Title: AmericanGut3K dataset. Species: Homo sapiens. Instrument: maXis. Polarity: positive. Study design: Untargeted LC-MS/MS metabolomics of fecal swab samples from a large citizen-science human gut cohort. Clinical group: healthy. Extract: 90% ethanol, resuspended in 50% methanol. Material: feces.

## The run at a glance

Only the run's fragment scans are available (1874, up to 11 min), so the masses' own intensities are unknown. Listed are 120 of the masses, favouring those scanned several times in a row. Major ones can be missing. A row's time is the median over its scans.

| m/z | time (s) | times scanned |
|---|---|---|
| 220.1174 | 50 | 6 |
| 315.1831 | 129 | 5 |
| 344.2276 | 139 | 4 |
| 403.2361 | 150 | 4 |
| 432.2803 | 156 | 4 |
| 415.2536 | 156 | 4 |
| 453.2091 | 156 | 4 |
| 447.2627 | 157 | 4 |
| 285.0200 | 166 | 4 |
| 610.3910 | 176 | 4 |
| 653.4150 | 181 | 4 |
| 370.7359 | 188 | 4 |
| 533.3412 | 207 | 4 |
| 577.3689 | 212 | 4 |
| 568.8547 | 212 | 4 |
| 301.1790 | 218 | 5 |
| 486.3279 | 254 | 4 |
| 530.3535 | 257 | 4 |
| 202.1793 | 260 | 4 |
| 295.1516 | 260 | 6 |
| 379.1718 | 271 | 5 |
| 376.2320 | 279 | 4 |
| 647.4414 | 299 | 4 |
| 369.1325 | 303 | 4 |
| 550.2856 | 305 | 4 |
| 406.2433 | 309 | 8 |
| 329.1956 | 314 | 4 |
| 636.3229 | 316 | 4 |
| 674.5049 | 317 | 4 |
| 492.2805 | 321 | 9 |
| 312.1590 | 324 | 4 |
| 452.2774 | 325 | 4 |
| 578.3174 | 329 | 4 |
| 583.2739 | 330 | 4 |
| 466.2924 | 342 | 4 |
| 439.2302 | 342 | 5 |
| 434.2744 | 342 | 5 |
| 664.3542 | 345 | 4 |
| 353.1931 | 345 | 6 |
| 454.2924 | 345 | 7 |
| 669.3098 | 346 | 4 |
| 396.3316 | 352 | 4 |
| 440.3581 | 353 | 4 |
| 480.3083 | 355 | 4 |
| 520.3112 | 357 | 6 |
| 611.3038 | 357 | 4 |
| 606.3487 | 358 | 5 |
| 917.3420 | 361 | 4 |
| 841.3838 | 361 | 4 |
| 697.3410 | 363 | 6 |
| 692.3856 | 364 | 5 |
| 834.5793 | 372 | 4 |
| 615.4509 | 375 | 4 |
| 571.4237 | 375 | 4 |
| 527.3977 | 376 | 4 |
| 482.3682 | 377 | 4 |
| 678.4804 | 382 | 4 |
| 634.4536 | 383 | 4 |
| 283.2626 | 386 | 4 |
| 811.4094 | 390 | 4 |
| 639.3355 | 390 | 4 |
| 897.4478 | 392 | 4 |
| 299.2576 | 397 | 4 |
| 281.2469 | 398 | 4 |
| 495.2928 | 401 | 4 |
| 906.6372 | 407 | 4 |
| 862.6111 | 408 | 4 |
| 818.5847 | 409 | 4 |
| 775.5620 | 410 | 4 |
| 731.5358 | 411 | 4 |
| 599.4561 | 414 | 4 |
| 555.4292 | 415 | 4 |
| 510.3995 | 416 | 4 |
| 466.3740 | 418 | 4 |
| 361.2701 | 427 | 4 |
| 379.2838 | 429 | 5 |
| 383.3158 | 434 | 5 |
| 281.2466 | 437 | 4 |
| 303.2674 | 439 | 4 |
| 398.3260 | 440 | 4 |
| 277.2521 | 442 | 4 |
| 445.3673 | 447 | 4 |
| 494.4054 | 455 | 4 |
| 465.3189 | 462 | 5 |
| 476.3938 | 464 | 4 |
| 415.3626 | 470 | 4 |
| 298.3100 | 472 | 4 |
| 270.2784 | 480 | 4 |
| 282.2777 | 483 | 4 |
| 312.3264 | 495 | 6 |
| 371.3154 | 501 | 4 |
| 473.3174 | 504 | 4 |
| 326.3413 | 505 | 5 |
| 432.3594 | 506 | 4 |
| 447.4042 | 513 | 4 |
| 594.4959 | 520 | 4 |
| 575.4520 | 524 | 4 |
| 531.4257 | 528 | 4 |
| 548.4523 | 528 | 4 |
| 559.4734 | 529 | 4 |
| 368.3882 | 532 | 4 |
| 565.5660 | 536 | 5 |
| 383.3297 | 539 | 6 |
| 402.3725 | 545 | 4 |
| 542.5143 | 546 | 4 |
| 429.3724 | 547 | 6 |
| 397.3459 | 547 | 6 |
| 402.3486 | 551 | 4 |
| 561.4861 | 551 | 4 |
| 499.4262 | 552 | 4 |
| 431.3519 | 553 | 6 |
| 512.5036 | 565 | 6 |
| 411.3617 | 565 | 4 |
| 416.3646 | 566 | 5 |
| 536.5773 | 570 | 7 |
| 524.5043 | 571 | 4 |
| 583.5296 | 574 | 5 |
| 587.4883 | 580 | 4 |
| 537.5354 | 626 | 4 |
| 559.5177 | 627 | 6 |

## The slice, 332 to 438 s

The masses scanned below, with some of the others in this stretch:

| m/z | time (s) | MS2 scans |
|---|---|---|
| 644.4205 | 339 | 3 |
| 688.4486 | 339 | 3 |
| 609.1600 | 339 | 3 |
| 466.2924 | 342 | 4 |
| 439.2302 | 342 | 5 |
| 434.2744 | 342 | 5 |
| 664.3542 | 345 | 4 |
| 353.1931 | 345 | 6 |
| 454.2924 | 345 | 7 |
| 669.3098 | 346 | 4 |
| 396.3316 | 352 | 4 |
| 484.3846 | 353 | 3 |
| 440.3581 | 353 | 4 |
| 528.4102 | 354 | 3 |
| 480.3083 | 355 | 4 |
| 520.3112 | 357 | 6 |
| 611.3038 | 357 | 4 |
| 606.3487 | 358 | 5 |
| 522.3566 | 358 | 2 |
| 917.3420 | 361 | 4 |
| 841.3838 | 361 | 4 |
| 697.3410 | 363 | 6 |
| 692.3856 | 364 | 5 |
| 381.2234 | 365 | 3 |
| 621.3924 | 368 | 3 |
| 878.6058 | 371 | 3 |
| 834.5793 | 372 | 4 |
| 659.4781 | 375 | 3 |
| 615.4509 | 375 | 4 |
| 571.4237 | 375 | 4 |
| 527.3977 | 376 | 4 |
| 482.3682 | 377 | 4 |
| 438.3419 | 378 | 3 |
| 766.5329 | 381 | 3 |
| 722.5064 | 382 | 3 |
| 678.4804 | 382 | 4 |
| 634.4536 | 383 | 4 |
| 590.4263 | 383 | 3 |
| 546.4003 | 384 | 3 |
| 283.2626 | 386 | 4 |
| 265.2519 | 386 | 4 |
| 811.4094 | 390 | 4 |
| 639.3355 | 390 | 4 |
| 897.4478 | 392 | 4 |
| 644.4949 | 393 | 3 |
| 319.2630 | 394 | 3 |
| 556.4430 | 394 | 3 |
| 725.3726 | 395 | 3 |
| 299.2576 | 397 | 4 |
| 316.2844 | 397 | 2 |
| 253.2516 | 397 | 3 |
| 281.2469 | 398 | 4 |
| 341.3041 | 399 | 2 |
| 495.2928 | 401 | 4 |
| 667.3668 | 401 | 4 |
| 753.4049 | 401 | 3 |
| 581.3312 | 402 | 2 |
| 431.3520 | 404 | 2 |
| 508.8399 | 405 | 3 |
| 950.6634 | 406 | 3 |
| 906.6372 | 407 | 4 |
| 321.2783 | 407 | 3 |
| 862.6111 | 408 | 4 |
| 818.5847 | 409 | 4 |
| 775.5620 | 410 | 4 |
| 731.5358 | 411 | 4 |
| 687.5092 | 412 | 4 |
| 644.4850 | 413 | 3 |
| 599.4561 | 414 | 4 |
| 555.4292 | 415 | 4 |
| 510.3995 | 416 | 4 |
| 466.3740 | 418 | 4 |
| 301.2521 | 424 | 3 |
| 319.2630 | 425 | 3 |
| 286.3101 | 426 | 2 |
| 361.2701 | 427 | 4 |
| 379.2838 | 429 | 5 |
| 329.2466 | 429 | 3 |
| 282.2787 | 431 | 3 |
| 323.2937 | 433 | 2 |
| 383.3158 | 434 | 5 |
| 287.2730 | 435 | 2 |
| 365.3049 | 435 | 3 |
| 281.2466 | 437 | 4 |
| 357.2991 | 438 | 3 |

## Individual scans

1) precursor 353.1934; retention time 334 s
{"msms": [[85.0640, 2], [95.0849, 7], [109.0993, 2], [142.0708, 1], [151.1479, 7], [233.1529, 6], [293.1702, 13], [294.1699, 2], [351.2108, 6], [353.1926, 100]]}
Likely formula C17H30O6 ([M+Na]+, ion C17H30NaO6+). Estimated probability 0.92.
Peaks:
  m/z 353.1926 C17H30NaO6+ precursor
  m/z 293.1702 C15H26NaO4+ loss of C2H4O2
  m/z 233.1529 C15H21O2+
  m/z 151.1479 C11H19+
  m/z 95.0849 C7H11+
  m/z 85.0640 C5H9O+
Candidates for C17H30O6 [M+Na]+, with the chance of each:
  0.11 (3,7-diacetyloxy-2,8-dimethylnonan-5-yl) acetate, CC(=O)OC(CC(OC(C)=O)C(C)C)CC(OC(C)=O)C(C)C
  0.11 2,2-bis(acetyloxymethyl)nonyl acetate, CCCCCCCC(COC(C)=O)(COC(C)=O)COC(C)=O
  0.78 not listed

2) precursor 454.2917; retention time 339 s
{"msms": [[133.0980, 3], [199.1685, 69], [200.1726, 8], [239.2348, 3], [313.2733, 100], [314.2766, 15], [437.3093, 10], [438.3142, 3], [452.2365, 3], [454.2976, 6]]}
Lipid: LPE 16:0 (C21H44NO7P, [M+H]+). The spectrum gives chain length, not branching or attachment site.
Peaks:
  m/z 313.2733 C19H37O3+
  m/z 199.1685 C12H23O2+

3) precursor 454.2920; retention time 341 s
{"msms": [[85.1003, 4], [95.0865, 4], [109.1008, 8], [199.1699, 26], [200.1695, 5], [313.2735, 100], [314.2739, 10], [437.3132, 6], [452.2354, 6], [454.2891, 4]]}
Level 3: LPE 16:0 | C21H44NO7P | [M+H]+. Branching and the place of the chain on the backbone are not determined.
Peaks:
  m/z 454.2891 C21H45NO7P+ precursor
  m/z 313.2735 C19H37O3+
  m/z 199.1699 C12H23O2+
  m/z 109.1008 C8H13+

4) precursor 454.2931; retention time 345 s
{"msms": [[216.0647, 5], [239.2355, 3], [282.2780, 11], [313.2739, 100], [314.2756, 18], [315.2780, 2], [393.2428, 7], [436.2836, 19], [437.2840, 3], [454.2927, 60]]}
[M+H]+ of LPE 16:0, C21H44NO7P (rule-based lipid annotation). Branching and the place of the chain on the backbone are not determined.
Peaks:
  m/z 454.2927 C21H45NO7P+ precursor
  m/z 436.2836 C21H43NO6P+ loss of H2O
  m/z 313.2739 C19H37O3+
  m/z 282.2780 C18H36NO+

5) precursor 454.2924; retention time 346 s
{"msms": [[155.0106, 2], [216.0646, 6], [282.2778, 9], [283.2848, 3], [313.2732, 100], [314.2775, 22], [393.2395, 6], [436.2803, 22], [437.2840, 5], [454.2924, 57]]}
[M+H]+ of LPE 16:0, C21H44NO7P (rule-based lipid annotation). Branching and the place of the chain on the backbone are not determined.
Peaks:
  m/z 454.2924 C21H45NO7P+ precursor
  m/z 436.2803 C21H43NO6P+ loss of H2O
  m/z 393.2395 C19H38O6P+ loss of C2H7NO
  m/z 313.2732 C19H37O3+
  m/z 282.2778 C18H36NO+

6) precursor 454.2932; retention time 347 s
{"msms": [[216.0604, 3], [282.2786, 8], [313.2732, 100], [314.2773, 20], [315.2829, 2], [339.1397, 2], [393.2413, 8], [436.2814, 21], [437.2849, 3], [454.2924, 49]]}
Level 3: LPE 16:0 | C21H44NO7P | [M+H]+. The spectrum gives chain length, not branching or attachment site.
Peaks:
  m/z 454.2924 C21H45NO7P+ precursor
  m/z 436.2814 C21H43NO6P+ loss of H2O
  m/z 393.2413 C19H38O6P+ loss of C2H7NO
  m/z 313.2732 C19H37O3+
  m/z 282.2786 C18H36NO+

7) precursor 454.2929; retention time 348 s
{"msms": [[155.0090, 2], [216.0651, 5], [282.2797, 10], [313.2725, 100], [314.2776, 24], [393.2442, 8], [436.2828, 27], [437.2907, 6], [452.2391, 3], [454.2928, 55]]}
lysophosphatidylethanolamine; LPE 16:0; C21H44NO7P; [M+H]+. Branching and the place of the chain on the backbone are not determined.
Peaks:
  m/z 454.2928 C21H45NO7P+ precursor
  m/z 436.2828 C21H43NO6P+ loss of H2O
  m/z 313.2725 C19H37O3+
  m/z 282.2797 C18H36NO+

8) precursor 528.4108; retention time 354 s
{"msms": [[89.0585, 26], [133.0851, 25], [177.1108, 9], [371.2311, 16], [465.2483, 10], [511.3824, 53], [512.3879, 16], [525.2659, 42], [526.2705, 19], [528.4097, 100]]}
Likely formula C26H54O9 ([M+NH4]+, ion C26H58NO9+). Estimated probability 0.99. Likely class: Organooxygen compounds.
Peaks:
  m/z 528.4097 C26H58NO9+ precursor
  m/z 511.3824 C26H55O9+ loss of NH3
  m/z 133.0851 C6H13O3+
  m/z 89.0585 C4H9O2+
Candidates for C26H54O9 [M+NH4]+, with the chance of each:
  0.45 CCCCCCCCCCOCCOCCOCCOCCOCCOCCOCCOCCO
  0.05 CC(C)CCCCCCCOCCOCCOCCOCCOCCOCCOCCOCCO
  0.04 CCCCCC(CCC)COCCOCCOCCOCCOCCOCCOCCOCCO
  0.46 not listed

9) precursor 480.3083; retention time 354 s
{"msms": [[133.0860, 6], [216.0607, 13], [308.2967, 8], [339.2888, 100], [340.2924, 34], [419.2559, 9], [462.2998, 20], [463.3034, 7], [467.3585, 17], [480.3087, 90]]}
LPE 18:1, C23H46NO7P, [M+H]+; lysophosphatidylethanolamine by its class-specific fragments. Double-bond position and branching are not determined.
Peaks:
  m/z 480.3087 C23H47NO7P+ precursor
  m/z 462.2998 C23H45NO6P+ loss of H2O
  m/z 419.2559 C21H40O6P+ loss of C2H7NO
  m/z 339.2888 C21H39O3+
  m/z 133.0860 C6H13O3+

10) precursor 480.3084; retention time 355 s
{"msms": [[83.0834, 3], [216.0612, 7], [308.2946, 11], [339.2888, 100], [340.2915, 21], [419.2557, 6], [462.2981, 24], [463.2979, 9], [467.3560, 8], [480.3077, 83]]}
[M+H]+ of LPE 18:1, C23H46NO7P (rule-based lipid annotation).
Peaks:
  m/z 480.3077 C23H47NO7P+ precursor
  m/z 462.2981 C23H45NO6P+ loss of H2O
  m/z 419.2557 C21H40O6P+ loss of C2H7NO
  m/z 339.2888 C21H39O3+
  m/z 308.2946 C20H38NO+

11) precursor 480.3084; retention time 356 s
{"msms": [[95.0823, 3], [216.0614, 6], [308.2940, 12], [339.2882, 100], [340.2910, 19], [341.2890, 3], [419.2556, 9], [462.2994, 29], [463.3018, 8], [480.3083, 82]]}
[M+H]+ of LPE 18:1, C23H46NO7P (rule-based lipid annotation).
Peaks:
  m/z 480.3083 C23H47NO7P+ precursor
  m/z 462.2994 C23H45NO6P+ loss of H2O
  m/z 419.2556 C21H40O6P+ loss of C2H7NO
  m/z 339.2882 C21H39O3+
  m/z 308.2940 C20H38NO+
  m/z 216.0614 C5H15NO6P+

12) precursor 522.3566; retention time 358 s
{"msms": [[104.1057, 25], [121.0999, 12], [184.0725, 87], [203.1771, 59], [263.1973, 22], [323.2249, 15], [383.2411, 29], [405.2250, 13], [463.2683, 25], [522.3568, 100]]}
lysophosphatidylcholine; LPC 18:1; C26H52NO7P; [M+H]+.
Peaks:
  m/z 522.3568 C26H53NO7P+ precursor
  m/z 184.0725 C5H15NO4P+
  m/z 104.1057 C5H14NO+

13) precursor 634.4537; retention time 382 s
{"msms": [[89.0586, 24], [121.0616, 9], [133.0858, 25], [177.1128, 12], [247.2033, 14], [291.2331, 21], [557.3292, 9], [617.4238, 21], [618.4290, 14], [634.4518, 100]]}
[M+NH4]+ of C33H60O10: Nonoxynol-9, CCCCCCCCCc1ccc(OCCOCCOCCOCCOCCOCCOCCOCCOCCO)cc1, or an isomer much like it. Estimated probability 0.93.
Peaks:
  m/z 634.4518 C33H64NO10+ precursor
  m/z 617.4238 C33H61O10+ loss of NH3
  m/z 291.2331 C19H31O2+
  m/z 133.0858 C6H13O3+
  m/z 89.0586 C4H9O2+
Candidates for C33H60O10 [M+NH4]+, with the chance of each:
  0.42 Nonoxynol-9, CCCCCCCCCc1ccc(OCCOCCOCCOCCOCCOCCOCCOCCOCCO)cc1
  0.08 CCCCCCC(C)(C)c1ccc(OCCOCCOCCOCCOCCOCCOCCOCCOCCO)cc1
  0.04 CCC(C)CC(C)(CC)c1ccc(OCCOCCOCCOCCOCCOCCOCCOCCOCCO)cc1
  0.46 not listed

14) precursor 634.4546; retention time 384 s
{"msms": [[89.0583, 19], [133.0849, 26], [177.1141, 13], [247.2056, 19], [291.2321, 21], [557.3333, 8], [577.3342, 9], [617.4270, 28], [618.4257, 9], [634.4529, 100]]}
Composition C33H64NO10+; not identified further. Estimated probability 0.98.
Peaks:
  m/z 617.4270 C33H61O10+ loss of NH3
  m/z 291.2321 C19H31O2+
  m/z 247.2056 C17H27O+
  m/z 133.0849 C6H13O3+

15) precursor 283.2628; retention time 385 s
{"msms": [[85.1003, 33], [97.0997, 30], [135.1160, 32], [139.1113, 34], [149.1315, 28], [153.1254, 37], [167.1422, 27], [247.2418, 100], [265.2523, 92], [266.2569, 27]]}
Composition C18H35O2+; not identified further. Estimated probability 1.00.
Peaks:
  m/z 265.2523 C18H33O+ loss of H2O
  m/z 247.2418 C18H31+ loss of 2 H2O
  m/z 167.1422 C11H19O+
  m/z 149.1315 C11H17+
  m/z 139.1113 C9H15O+
  m/z 135.1160 C10H15+
  m/z 85.1003 C6H13+

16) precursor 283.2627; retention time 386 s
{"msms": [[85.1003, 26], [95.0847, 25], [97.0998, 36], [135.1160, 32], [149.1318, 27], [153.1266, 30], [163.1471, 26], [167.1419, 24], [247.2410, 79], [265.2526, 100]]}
Composition C18H35O2+; not identified further. Estimated probability 1.00.
Peaks:
  m/z 265.2526 C18H33O+ loss of H2O
  m/z 247.2410 C18H31+ loss of 2 H2O
  m/z 167.1419 C11H19O+
  m/z 153.1266 C10H17O+
  m/z 149.1318 C11H17+
  m/z 135.1160 C10H15+
  m/z 95.0847 C7H11+
  m/z 85.1003 C6H13+

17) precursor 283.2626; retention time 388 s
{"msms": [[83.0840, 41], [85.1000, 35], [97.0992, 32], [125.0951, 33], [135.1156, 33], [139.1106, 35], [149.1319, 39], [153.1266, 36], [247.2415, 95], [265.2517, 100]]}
Composition C18H35O2+; not identified further. Estimated probability 1.00.
Peaks:
  m/z 265.2517 C18H33O+ loss of H2O
  m/z 247.2415 C18H31+ loss of 2 H2O
  m/z 153.1266 C10H17O+
  m/z 149.1319 C11H17+
  m/z 139.1106 C9H15O+
  m/z 135.1156 C10H15+
  m/z 125.0951 C8H13O+
  m/z 85.1000 C6H13+

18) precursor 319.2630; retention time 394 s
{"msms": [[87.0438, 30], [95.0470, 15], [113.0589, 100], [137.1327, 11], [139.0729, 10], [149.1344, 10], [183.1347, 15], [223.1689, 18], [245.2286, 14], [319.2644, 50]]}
Composition C21H35O2+; not identified further. Estimated probability 1.00.
Peaks:
  m/z 319.2644 C21H35O2+ precursor
  m/z 223.1689 C14H23O2+ loss of C7H12
  m/z 137.1327 C10H17+
  m/z 113.0589 C6H9O2+
  m/z 87.0438 C4H7O2+

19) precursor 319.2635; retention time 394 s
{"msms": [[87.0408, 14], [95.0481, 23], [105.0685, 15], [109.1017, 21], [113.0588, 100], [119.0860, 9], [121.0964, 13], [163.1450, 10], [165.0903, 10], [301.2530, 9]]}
Composition C21H35O2+; not identified further. Estimated probability 0.99.
Peaks:
  m/z 301.2530 C21H33O+ loss of H2O
  m/z 165.0903 C10H13O2+
  m/z 119.0860 C9H11+
  m/z 113.0588 C6H9O2+
  m/z 109.1017 C8H13+
  m/z 95.0481 C6H7O+
Candidates for C21H34O2 [M+H]+, with the chance of each:
  0.32 3alpha-hydroxy-5alpha-pregnan-20-one, CC(=O)C1CCC2C3CCC4CC(O)CCC4(C)C3CCC12C
  0.07 CC(=O)OC1CCC2C3CCC4CCCCC4(C)C3CCC12C
  0.04 CC1(O)C=CC2(C)C3CCC4(C)C(O)CCC4C3CCC2(C)C1
  0.57 not listed

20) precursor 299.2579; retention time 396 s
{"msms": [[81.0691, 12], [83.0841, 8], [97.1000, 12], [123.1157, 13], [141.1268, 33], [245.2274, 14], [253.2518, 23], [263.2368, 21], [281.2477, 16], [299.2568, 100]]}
Composition C18H35O3+; not identified further. Estimated probability 1.00.
Peaks:
  m/z 299.2568 C18H35O3+ precursor
  m/z 281.2477 C18H33O2+ loss of H2O
  m/z 263.2368 C18H31O+ loss of 2 H2O
  m/z 253.2518 C17H33O+ loss of CH2O2
  m/z 245.2274 C18H29+ loss of 3 H2O
  m/z 141.1268 C9H17O+
  m/z 123.1157 C9H15+
  m/z 97.1000 C7H13+
  m/z 81.0691 C6H9+

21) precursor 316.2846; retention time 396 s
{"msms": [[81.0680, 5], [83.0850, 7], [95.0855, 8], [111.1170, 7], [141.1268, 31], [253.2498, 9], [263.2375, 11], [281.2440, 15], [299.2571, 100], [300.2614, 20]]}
Likely formula C18H34O3 ([M+NH4]+, ion C18H38NO3+). Estimated probability 0.96.
Peaks:
  m/z 299.2571 C18H35O3+ loss of NH3
  m/z 263.2375 C18H31O+ loss of 2 H2O + NH3
  m/z 141.1268 C9H17O+
  m/z 111.1170 C8H15+
  m/z 95.0855 C7H11+
  m/z 83.0850 C6H11+
Candidates for C18H34O3 [M+NH4]+, with the chance of each:
  0.28 10-Oxooctadecanoic acid, CCCCCCCCC(=O)CCCCCCCCC(=O)O
  0.05 FA 18:1+1O, CCCCCCCCC1OC1CCCCCCCC(=O)O
  0.67 not listed

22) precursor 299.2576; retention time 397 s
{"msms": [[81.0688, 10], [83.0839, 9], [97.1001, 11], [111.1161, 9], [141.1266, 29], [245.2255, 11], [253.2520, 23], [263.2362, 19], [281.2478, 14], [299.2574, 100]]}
Elutes with scan 21, and the two masses fit one molecule, C18H34O3, as [M+NH4]+ there and [M+H]+ here. The ion is then C18H35O3+.
Peaks:
  m/z 299.2574 C18H35O3+ precursor
  m/z 281.2478 C18H33O2+ loss of H2O
  m/z 263.2362 C18H31O+ loss of 2 H2O
  m/z 253.2520 C17H33O+ loss of CH2O2
  m/z 245.2255 C18H29+ loss of 3 H2O
  m/z 141.1266 C9H17O+
  m/z 111.1161 C8H15+
  m/z 97.1001 C7H13+
  m/z 81.0688 C6H9+

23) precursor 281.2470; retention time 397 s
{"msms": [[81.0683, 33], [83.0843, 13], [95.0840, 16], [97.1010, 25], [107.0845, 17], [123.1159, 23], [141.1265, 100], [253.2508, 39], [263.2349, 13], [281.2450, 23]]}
Elutes with scan 21, and the two masses fit one molecule, C18H34O3, as [M+NH4]+ there and [M+H-H2O]+ here. So this ion is probably C18H33O2+.
Peaks:
  m/z 281.2450 C18H33O2+ precursor
  m/z 263.2349 C18H31O+ loss of H2O
  m/z 253.2508 C17H33O+ loss of CO
  m/z 141.1265 C9H17O+
  m/z 123.1159 C9H15+
  m/z 107.0845 C8H11+
  m/z 97.1010 C7H13+

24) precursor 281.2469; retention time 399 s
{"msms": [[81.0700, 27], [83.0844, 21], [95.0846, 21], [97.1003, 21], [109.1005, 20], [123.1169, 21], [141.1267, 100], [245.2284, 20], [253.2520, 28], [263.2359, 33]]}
Elutes with scan 21, and together they fit one molecule, C18H34O3, as [M+NH4]+ there and [M+H-H2O]+ here. That would make the ion C18H33O2+.
Peaks:
  m/z 263.2359 C18H31O+ loss of H2O
  m/z 253.2520 C17H33O+ loss of CO
  m/z 141.1267 C9H17O+
  m/z 123.1169 C9H15+
  m/z 109.1005 C8H13+
  m/z 97.1003 C7H13+
  m/z 95.0846 C7H11+
  m/z 83.0844 C6H11+
  m/z 81.0700 C6H9+

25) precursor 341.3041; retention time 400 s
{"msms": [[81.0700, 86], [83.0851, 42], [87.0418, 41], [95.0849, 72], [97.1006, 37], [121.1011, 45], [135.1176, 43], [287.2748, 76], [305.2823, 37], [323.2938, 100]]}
Likely formula C21H40O3 ([M+H]+, ion C21H41O3+). Estimated probability 0.94.
Peaks:
  m/z 323.2938 C21H39O2+ loss of H2O
  m/z 305.2823 C21H37O+ loss of 2 H2O
  m/z 135.1176 C10H15+
  m/z 121.1011 C9H13+
  m/z 97.1006 C7H13+
  m/z 95.0849 C7H11+
  m/z 83.0851 C6H11+
  m/z 81.0700 C6H9+
Candidates for C21H40O3 [M+H]+, with the chance of each:
  0.27 henicosa-12,15-diene-1,2,4-triol, CCCCCC=CCC=CCCCCCCCC(O)CC(O)CO
  0.05 henicosa-12,15-diene-1,2,3-triol, CCCCCC=CCC=CCCCCCCCCC(O)C(O)CO
  0.68 not listed

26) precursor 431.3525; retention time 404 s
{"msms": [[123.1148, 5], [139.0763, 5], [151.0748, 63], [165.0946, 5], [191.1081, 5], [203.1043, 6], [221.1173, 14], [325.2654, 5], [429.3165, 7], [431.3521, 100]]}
Composition C28H47O3+; not identified further. Estimated probability 0.90.
Peaks:
  m/z 431.3521 C28H47O3+ precursor
  m/z 221.1173 C13H17O3+
  m/z 151.0748 C9H11O2+

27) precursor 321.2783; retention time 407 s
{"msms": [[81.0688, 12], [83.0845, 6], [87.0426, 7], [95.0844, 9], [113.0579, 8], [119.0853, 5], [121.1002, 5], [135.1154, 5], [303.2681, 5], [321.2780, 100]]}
Composition C21H37O2+; not identified further. Estimated probability 1.00.
Peaks:
  m/z 321.2780 C21H37O2+ precursor
  m/z 303.2681 C21H35O+ loss of H2O
  m/z 121.1002 C9H13+
  m/z 119.0853 C9H11+
  m/z 95.0844 C7H11+
  m/z 83.0845 C6H11+
  m/z 81.0688 C6H9+

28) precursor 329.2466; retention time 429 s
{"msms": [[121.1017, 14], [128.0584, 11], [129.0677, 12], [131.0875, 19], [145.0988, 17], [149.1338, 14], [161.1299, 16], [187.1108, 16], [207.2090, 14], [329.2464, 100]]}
Best ion formula, uncertain: C22H33O2+.

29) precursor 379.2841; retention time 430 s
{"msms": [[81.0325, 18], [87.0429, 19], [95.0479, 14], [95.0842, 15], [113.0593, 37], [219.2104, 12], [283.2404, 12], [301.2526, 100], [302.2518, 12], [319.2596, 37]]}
Tentatively Persenone A, CCCCCC=CCC=CCCCCCC=CC(=O)CC(O)COC(C)=O or a related isomer (C23H38O4, [M+H]+). Estimated probability 0.51.
Peaks:
  m/z 301.2526 C21H33O+ loss of C2H6O3
  m/z 283.2404 C21H31+
  m/z 219.2104 C16H27+
  m/z 113.0593 C6H9O2+
  m/z 87.0429 C4H7O2+
  m/z 81.0325 C5H5O+

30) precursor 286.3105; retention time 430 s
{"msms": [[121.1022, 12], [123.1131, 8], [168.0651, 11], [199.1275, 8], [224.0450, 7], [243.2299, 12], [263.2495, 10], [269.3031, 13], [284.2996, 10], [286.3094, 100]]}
Best ion formula, uncertain: C18H40NO+. This scan alone may not settle the call.

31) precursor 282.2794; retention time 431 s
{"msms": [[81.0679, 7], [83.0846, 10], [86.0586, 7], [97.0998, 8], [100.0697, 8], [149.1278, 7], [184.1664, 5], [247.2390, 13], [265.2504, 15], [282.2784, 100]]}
Probably FA 18:1 amide, C18H35NO, as [M+H]+.

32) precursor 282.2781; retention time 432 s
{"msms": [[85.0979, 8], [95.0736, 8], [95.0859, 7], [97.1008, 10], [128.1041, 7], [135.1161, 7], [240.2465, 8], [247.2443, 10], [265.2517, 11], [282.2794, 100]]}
Probably FA 18:1 amide, C18H35NO, as [M+H]+.

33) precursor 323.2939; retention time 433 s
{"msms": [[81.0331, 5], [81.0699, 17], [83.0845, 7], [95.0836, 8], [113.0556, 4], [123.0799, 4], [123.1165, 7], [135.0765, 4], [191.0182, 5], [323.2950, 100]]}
Likely formula C21H38O2 ([M+H]+, ion C21H39O2+).

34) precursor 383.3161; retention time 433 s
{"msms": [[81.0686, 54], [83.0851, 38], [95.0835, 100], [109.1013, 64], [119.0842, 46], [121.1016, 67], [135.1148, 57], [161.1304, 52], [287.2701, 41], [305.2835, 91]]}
Composition C23H43O4+; not identified further. This scan alone may not settle the call.

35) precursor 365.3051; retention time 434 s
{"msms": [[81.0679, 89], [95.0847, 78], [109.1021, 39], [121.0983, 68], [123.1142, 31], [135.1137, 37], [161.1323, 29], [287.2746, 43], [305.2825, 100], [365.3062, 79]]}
Composition C23H41O3+; not identified further. This scan alone may not settle the call.

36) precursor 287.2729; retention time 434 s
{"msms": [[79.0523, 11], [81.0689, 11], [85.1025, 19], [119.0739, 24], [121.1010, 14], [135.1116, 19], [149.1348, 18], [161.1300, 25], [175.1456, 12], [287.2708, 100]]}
Best ion formula, uncertain: C21H35+. This scan alone may not settle the call.

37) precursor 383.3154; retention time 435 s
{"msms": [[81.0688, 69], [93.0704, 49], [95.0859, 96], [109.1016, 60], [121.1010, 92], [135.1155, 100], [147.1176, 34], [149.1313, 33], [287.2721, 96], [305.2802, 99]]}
Likely formula C23H42O4 ([M+H]+, ion C23H43O4+). Estimated probability 0.92. Likely class: Fatty Acyls.
Peaks:
  m/z 287.2721 C21H35+
  m/z 149.1313 C11H17+
  m/z 121.1010 C9H13+
  m/z 109.1016 C8H13+
  m/z 95.0859 C7H11+
  m/z 93.0704 C7H9+
  m/z 81.0688 C6H9+
Candidates for C23H42O4 [M+H]+, with the chance of each:
  0.37 2,4-dihydroxyhenicosa-12,15-dienyl acetate, CCCCCC=CCC=CCCCCCCCC(O)CC(O)COC(C)=O
  0.63 not listed

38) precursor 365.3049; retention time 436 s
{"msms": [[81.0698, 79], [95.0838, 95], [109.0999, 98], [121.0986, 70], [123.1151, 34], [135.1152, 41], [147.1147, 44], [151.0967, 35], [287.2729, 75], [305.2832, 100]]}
Comes out with scan 37, and the two masses fit one molecule, C23H42O4, as [M+H]+ there and [M+H-H2O]+ here. That would make the ion C23H41O3+.

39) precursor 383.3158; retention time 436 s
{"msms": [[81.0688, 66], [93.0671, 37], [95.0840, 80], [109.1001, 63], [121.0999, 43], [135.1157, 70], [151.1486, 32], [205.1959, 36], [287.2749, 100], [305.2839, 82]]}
Likely formula C23H42O4 ([M+H]+, ion C23H43O4+).

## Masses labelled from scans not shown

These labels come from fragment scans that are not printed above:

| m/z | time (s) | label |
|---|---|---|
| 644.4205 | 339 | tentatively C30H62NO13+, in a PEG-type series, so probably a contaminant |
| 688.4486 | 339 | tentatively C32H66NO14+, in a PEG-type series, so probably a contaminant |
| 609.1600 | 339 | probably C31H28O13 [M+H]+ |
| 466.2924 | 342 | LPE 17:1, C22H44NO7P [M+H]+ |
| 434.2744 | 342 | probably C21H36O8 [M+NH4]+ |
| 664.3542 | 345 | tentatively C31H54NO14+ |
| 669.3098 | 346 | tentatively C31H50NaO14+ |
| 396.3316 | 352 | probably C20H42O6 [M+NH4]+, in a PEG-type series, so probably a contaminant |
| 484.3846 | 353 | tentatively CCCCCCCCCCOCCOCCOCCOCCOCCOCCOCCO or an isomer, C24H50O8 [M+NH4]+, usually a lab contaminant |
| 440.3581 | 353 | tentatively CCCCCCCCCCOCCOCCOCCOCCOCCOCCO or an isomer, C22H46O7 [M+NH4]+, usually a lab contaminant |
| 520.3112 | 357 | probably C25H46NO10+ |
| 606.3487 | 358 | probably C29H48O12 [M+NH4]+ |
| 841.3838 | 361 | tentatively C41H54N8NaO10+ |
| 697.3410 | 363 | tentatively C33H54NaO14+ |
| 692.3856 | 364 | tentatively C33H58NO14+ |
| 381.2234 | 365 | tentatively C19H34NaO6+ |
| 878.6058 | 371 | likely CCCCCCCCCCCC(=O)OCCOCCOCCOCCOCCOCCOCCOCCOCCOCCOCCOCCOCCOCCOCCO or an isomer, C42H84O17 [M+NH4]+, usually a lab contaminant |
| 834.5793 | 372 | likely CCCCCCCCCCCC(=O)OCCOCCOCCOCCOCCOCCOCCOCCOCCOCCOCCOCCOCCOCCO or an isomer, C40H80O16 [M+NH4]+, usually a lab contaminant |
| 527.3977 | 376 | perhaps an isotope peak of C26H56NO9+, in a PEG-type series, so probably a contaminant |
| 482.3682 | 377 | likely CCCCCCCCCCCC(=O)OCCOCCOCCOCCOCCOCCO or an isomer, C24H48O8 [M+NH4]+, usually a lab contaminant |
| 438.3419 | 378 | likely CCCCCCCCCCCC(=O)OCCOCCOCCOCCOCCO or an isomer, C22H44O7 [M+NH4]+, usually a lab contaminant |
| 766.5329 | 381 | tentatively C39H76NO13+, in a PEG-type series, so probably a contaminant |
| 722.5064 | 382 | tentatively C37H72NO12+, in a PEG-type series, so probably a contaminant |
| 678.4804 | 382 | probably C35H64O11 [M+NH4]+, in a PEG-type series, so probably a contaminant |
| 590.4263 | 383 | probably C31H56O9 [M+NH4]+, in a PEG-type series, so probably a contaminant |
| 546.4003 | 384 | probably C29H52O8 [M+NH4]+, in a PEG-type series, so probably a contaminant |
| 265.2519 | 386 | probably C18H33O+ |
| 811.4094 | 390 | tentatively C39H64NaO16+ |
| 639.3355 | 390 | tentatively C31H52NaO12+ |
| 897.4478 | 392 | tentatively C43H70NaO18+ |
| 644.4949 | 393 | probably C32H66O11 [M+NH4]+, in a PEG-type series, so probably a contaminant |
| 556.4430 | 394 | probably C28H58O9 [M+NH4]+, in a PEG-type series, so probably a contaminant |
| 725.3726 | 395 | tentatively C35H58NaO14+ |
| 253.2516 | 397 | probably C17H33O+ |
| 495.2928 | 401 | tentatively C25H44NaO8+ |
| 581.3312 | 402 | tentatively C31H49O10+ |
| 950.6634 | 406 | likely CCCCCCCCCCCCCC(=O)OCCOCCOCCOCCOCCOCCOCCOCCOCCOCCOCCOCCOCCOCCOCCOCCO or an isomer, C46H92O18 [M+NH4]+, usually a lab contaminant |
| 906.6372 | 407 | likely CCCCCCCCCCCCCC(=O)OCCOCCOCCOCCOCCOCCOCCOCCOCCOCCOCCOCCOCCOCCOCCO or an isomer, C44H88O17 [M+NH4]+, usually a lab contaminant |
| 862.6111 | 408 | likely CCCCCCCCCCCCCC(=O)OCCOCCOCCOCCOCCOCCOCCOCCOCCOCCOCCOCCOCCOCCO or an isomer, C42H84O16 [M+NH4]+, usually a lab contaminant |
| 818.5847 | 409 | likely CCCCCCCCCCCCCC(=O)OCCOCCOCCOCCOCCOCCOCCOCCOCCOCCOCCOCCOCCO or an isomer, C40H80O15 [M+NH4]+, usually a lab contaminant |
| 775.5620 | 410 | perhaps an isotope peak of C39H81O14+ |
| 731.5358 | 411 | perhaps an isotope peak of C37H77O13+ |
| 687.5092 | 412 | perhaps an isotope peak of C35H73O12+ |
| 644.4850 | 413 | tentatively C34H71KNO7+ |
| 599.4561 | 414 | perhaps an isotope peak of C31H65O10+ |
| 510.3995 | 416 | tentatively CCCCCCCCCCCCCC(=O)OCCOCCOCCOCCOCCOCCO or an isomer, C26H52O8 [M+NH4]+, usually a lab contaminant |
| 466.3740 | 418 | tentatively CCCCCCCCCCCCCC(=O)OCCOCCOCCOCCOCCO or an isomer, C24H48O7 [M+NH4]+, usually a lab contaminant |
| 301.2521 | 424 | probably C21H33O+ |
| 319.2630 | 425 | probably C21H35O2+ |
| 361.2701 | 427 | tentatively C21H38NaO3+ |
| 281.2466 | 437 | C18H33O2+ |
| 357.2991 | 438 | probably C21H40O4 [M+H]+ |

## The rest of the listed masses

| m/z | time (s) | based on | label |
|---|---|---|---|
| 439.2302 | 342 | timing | probably [M+Na]+ of the molecule that gives 434.2744 (C21H36O8) |
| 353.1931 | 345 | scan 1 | probably C17H30O6 [M+Na]+ |
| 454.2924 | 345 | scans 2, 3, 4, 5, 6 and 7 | LPE 16:0, C21H44NO7P [M+H]+ |
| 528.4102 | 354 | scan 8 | probably C26H54O9 [M+NH4]+, in a PEG-type series, so probably a contaminant |
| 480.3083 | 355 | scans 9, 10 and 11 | LPE 18:1, C23H46NO7P [M+H]+ |
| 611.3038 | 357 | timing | probably [M+Na]+ of the molecule that gives 606.3487 (C29H48O12) |
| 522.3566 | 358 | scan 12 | LPC 18:1, C26H52NO7P [M+H]+ |
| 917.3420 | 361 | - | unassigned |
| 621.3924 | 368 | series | likely a PEG-type polymer or detergent, one of a series with steps of C2H4O |
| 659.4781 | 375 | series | likely a PEG-type polymer or detergent, one of a series with steps of C2H4O |
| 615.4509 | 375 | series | likely a PEG-type polymer or detergent, one of a series with steps of C2H4O |
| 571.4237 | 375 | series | likely a PEG-type polymer or detergent, one of a series with steps of C2H4O |
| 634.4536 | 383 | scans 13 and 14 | Nonoxynol-9 or an isomer, C33H60O10 [M+NH4]+, usually a lab contaminant |
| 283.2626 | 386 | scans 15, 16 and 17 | C18H35O2+ |
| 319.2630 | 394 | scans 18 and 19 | C21H35O2+ |
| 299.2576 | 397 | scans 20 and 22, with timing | probably [M+H]+ of the molecule that gives 316.2844 (C18H34O3) |
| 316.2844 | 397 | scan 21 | probably C18H34O3 [M+NH4]+ |
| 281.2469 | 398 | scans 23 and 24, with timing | probably [M+H-H2O]+ of the molecule that gives 316.2844 (C18H34O3) |
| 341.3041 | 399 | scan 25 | probably C21H40O3 [M+H]+ |
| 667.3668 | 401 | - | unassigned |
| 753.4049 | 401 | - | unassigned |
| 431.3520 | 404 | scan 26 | C28H47O3+ |
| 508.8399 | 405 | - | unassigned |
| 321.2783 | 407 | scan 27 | C21H37O2+ |
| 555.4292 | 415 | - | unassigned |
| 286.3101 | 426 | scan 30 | tentatively C18H40NO+ |
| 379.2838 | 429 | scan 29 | tentatively Persenone A or an isomer, C23H38O4 [M+H]+ |
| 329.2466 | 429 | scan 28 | tentatively C22H33O2+ |
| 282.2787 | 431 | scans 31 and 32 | likely FA 18:1 amide, C18H35NO [M+H]+, usually a lab contaminant |
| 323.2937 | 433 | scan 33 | probably C21H38O2 [M+H]+ |
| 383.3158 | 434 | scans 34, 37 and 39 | probably C23H42O4 [M+H]+ |
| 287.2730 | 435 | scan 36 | tentatively C21H35+ |
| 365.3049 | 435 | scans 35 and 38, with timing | probably [M+H-H2O]+ of the molecule that gives 383.3158 (C23H42O4) |

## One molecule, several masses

- At 342 s, 2 masses probably come from one molecule, C21H36O8: 434.2744 [M+NH4]+ and 439.2302 [M+Na]+.
- At 358 s, 2 masses probably come from one molecule, C29H48O12: 606.3487 [M+NH4]+ and 611.3038 [M+Na]+.
- At 397 s, 3 masses probably come from one molecule, C18H34O3: 316.2844 [M+NH4]+, 299.2576 [M+H]+ and 281.2469 [M+H-H2O]+.
- At 434 s, 2 masses probably come from one molecule, C23H42O4: 383.3158 [M+H]+ and 365.3049 [M+H-H2O]+.